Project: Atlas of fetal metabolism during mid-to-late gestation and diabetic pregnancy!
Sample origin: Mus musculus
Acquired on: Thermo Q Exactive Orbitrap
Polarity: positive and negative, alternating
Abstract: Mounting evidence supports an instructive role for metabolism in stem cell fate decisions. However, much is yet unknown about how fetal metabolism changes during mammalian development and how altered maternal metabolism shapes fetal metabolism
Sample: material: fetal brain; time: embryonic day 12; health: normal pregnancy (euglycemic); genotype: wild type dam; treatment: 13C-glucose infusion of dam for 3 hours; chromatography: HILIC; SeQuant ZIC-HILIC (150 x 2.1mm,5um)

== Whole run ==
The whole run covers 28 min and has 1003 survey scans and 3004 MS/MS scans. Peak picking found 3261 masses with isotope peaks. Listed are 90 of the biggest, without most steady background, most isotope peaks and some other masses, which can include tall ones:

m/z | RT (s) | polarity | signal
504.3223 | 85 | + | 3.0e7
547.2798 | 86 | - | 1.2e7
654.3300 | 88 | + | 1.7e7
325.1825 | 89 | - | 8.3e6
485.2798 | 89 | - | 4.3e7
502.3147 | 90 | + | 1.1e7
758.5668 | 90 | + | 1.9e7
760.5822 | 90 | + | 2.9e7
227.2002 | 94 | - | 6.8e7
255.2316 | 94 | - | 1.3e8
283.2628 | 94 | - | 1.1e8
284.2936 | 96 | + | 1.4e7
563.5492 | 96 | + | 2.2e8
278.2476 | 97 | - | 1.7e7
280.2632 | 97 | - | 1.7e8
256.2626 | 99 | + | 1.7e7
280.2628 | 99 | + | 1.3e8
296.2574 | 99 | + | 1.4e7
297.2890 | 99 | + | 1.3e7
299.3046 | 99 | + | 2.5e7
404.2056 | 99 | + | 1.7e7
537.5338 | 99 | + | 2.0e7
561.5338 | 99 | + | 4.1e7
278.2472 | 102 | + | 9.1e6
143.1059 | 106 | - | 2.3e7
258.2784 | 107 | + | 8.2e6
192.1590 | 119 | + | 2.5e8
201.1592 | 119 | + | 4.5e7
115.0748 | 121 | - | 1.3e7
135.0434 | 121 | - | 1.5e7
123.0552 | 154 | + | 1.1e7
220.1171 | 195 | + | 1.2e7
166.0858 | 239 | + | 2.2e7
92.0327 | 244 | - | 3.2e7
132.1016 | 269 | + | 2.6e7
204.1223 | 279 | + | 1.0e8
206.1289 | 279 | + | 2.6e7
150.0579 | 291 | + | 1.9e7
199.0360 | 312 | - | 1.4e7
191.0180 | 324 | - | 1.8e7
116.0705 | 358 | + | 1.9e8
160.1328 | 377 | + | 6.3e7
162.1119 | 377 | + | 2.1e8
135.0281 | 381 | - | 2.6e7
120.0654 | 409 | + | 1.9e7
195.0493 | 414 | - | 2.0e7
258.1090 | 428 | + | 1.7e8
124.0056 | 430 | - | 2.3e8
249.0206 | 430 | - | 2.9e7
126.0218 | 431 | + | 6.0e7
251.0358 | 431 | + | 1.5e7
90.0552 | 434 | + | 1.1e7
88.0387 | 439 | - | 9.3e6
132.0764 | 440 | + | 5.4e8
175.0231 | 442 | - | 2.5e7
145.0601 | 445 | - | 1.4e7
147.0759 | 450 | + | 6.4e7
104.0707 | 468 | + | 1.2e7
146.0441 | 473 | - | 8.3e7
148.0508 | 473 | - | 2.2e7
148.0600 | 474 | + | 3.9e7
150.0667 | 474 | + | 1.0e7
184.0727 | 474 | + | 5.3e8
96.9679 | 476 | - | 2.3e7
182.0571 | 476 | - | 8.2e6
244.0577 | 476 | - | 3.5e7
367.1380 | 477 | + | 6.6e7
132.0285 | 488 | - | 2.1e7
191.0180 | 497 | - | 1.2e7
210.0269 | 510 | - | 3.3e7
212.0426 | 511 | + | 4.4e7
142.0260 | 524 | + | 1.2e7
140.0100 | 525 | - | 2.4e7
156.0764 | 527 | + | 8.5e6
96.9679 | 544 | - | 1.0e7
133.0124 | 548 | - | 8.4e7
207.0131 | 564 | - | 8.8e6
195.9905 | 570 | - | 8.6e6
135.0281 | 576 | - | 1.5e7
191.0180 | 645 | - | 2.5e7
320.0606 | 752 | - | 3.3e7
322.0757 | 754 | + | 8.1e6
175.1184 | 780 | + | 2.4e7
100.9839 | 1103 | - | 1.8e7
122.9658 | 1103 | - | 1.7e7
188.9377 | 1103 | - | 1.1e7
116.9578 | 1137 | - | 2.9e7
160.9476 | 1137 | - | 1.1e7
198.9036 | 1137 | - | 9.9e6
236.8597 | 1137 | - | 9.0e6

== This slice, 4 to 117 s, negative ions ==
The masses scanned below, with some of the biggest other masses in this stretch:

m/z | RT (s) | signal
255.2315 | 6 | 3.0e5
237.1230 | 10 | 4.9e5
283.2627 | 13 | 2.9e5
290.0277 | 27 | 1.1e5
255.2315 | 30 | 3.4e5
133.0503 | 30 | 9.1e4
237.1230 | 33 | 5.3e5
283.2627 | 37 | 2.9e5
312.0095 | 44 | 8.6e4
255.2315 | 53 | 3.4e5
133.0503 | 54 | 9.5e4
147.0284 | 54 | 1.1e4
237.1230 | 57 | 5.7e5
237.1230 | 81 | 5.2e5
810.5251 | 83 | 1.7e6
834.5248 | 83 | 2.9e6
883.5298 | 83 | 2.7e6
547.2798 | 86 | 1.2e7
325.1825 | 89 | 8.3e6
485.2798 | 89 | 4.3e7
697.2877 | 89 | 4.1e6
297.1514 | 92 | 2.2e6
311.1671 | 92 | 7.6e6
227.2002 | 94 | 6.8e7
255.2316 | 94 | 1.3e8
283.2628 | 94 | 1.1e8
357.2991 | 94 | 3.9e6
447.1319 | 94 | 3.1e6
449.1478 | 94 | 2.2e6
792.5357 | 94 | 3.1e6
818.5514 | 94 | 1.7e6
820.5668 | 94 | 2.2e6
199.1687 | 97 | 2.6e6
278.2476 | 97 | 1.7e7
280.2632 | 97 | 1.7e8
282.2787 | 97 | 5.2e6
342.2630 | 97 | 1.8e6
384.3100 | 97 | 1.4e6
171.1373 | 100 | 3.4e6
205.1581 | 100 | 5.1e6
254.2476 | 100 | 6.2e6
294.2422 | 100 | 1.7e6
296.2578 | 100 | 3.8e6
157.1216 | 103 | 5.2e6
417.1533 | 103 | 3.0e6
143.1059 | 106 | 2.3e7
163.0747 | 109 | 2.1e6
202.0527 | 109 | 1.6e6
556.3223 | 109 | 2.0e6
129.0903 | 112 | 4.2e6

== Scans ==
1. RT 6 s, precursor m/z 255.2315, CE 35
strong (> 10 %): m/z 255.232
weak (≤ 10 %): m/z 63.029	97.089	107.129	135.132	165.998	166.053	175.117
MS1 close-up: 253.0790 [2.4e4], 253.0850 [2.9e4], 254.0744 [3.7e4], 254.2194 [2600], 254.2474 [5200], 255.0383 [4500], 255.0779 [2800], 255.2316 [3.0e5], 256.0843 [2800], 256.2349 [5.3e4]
Ion formula probably C16H31O2-.

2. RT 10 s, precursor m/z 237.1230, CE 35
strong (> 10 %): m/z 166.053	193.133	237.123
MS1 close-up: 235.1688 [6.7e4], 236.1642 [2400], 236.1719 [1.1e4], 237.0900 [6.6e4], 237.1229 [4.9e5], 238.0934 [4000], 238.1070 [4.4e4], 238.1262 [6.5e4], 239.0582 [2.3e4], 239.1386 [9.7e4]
Ion formula probably C12H17N2O3-. This scan alone may not settle the call.

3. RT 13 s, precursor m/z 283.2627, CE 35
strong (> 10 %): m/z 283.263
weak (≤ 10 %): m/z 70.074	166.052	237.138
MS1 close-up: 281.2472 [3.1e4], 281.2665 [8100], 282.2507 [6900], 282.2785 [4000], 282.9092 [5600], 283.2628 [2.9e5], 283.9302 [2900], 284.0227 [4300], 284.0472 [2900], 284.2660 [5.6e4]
Ion formula probably C18H35O2-.

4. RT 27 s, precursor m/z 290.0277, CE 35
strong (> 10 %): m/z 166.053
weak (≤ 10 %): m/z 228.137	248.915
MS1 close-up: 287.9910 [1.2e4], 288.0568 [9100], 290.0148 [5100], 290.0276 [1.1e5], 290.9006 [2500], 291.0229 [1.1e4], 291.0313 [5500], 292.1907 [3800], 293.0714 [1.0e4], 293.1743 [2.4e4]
Tentative formulas, best first: C13H13BrN3-, score 0.09.

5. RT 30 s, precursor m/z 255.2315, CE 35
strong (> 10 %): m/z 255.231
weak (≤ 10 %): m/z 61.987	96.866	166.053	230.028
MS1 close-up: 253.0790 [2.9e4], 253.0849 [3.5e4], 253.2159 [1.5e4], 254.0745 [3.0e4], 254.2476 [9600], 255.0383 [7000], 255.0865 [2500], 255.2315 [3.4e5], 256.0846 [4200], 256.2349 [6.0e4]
Ion formula probably C16H31O2-.

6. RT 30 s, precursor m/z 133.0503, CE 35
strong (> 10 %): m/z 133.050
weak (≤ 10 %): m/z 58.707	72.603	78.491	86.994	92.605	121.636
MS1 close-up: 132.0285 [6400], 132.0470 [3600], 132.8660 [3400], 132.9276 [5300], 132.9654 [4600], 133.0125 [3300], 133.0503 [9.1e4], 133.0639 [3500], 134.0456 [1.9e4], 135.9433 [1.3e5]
Ion formula probably C5H9O4-. This scan alone may not settle the call.

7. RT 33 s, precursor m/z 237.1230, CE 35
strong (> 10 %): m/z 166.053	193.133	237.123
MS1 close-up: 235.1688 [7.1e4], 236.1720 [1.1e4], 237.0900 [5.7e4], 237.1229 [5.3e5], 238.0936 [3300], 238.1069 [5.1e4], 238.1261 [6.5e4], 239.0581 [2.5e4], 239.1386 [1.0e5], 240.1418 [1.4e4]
Ion formula probably C12H17N2O3-. This scan alone may not settle the call.

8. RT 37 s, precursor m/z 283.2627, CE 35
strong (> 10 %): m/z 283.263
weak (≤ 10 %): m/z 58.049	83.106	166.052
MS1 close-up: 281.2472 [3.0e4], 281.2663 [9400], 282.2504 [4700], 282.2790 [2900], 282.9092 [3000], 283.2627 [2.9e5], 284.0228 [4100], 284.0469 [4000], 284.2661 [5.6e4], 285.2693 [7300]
Ion formula probably C18H35O2-.

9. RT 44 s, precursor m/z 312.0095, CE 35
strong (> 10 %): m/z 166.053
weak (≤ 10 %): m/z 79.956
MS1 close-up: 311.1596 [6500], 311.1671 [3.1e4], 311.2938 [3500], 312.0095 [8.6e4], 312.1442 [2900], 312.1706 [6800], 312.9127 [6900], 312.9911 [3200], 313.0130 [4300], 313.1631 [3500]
Tentative formulas, best first: C11H10N3O4S2-, score 0.16.

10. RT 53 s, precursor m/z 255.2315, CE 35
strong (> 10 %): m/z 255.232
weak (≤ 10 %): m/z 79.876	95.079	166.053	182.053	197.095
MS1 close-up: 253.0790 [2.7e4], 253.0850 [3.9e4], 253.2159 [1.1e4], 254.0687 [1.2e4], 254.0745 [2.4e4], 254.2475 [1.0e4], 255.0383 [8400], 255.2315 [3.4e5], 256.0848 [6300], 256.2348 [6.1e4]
Ion formula probably C16H31O2-.

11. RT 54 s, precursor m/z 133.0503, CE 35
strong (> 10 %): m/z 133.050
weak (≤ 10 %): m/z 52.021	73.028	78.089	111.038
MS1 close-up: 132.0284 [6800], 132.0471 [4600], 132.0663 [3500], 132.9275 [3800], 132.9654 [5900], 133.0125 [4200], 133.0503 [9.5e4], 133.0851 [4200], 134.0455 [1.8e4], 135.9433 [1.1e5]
Ion formula probably C5H9O4-.

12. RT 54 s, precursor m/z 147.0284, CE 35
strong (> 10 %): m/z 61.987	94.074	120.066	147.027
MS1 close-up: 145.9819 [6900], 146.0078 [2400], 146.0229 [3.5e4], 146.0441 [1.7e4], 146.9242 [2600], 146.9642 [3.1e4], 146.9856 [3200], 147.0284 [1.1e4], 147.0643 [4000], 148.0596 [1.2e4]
Ion formula probably C5H7O5-. This scan alone may not settle the call. Some main peaks are unassigned, so the spectrum may be mixed. The spectrum may be mixed.

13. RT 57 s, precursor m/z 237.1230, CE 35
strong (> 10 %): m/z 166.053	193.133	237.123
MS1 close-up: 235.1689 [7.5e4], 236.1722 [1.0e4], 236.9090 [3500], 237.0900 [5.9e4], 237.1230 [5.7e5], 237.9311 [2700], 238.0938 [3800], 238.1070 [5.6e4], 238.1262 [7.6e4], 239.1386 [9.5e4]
Ion formula probably C12H17N2O3-. This scan alone may not settle the call.

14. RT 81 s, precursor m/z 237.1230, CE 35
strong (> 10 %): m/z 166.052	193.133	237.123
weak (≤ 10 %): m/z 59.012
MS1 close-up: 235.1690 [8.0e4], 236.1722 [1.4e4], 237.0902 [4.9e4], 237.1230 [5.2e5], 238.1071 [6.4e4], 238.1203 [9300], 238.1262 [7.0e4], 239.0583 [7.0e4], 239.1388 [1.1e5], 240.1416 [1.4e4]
Ion formula probably C12H17N2O3-. This scan alone may not settle the call.

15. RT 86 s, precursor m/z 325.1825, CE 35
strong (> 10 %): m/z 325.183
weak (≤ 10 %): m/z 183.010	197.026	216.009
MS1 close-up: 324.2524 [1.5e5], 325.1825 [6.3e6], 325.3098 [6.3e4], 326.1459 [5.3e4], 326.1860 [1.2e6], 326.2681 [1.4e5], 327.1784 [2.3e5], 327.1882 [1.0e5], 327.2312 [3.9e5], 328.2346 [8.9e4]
Composition C18H29O3S-; not identified further. This scan alone may not settle the call.

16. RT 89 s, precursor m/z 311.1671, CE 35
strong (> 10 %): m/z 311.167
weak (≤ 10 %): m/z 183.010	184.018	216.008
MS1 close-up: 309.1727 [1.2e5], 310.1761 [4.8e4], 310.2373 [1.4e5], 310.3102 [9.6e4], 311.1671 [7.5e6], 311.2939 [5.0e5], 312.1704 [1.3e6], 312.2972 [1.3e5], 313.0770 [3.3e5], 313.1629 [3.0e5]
Ion formula probably C17H27O3S-. This scan alone may not settle the call.

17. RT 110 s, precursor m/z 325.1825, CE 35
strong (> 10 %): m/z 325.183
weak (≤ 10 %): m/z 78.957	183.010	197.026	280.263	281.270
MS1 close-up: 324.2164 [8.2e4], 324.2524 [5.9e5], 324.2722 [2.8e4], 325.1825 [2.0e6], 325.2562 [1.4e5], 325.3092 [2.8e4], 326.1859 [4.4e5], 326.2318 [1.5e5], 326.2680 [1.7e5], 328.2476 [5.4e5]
Ion formula probably C18H29O3S-.

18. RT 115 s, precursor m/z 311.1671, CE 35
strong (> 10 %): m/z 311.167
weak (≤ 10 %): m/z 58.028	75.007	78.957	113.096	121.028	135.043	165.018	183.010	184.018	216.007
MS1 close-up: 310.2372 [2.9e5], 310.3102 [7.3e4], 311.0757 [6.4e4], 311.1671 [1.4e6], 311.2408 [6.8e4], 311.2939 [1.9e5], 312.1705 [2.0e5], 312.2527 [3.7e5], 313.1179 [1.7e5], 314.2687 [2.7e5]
Composition C17H27O3S-; not identified further. This scan alone may not settle the call.

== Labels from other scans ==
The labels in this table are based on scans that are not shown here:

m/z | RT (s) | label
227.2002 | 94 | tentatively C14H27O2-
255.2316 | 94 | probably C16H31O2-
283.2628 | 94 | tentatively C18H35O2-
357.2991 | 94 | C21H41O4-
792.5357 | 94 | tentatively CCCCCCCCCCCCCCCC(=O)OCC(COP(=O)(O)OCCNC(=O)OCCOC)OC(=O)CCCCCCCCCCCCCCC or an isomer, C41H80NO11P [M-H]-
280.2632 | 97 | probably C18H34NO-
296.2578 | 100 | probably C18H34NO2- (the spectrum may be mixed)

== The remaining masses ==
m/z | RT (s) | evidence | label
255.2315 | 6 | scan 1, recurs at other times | tentatively C16H31O2- (perhaps background, or a peak's tail)
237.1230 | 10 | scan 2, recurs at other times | tentatively C12H17N2O3- (perhaps background, or a peak's tail)
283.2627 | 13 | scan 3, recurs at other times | tentatively C18H35O2- (perhaps background, or a peak's tail)
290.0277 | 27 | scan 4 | not assigned
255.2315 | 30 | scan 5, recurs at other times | tentatively C16H31O2- (perhaps background, or a peak's tail)
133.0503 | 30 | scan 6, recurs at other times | tentatively C5H9O4- (perhaps background, or a peak's tail)
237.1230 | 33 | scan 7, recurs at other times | tentatively C12H17N2O3- (perhaps background, or a peak's tail)
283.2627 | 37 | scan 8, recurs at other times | tentatively C18H35O2- (perhaps background, or a peak's tail)
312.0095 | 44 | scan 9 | not assigned
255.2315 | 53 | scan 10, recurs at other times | tentatively C16H31O2- (perhaps background, or a peak's tail)
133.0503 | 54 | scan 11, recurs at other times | tentatively C5H9O4- (perhaps background, or a peak's tail)
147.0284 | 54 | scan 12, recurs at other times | tentatively C5H7O5- (the spectrum may be mixed) (perhaps background, or a peak's tail)
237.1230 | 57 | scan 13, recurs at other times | tentatively C12H17N2O3- (perhaps background, or a peak's tail)
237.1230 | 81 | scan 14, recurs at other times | tentatively C12H17N2O3- (perhaps background, or a peak's tail)
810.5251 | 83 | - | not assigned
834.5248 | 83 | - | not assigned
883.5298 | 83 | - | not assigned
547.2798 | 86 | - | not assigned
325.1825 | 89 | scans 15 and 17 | probably C18H29O3S-
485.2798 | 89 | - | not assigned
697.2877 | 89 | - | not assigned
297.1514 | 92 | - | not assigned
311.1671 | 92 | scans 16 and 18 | tentatively C17H27O3S-
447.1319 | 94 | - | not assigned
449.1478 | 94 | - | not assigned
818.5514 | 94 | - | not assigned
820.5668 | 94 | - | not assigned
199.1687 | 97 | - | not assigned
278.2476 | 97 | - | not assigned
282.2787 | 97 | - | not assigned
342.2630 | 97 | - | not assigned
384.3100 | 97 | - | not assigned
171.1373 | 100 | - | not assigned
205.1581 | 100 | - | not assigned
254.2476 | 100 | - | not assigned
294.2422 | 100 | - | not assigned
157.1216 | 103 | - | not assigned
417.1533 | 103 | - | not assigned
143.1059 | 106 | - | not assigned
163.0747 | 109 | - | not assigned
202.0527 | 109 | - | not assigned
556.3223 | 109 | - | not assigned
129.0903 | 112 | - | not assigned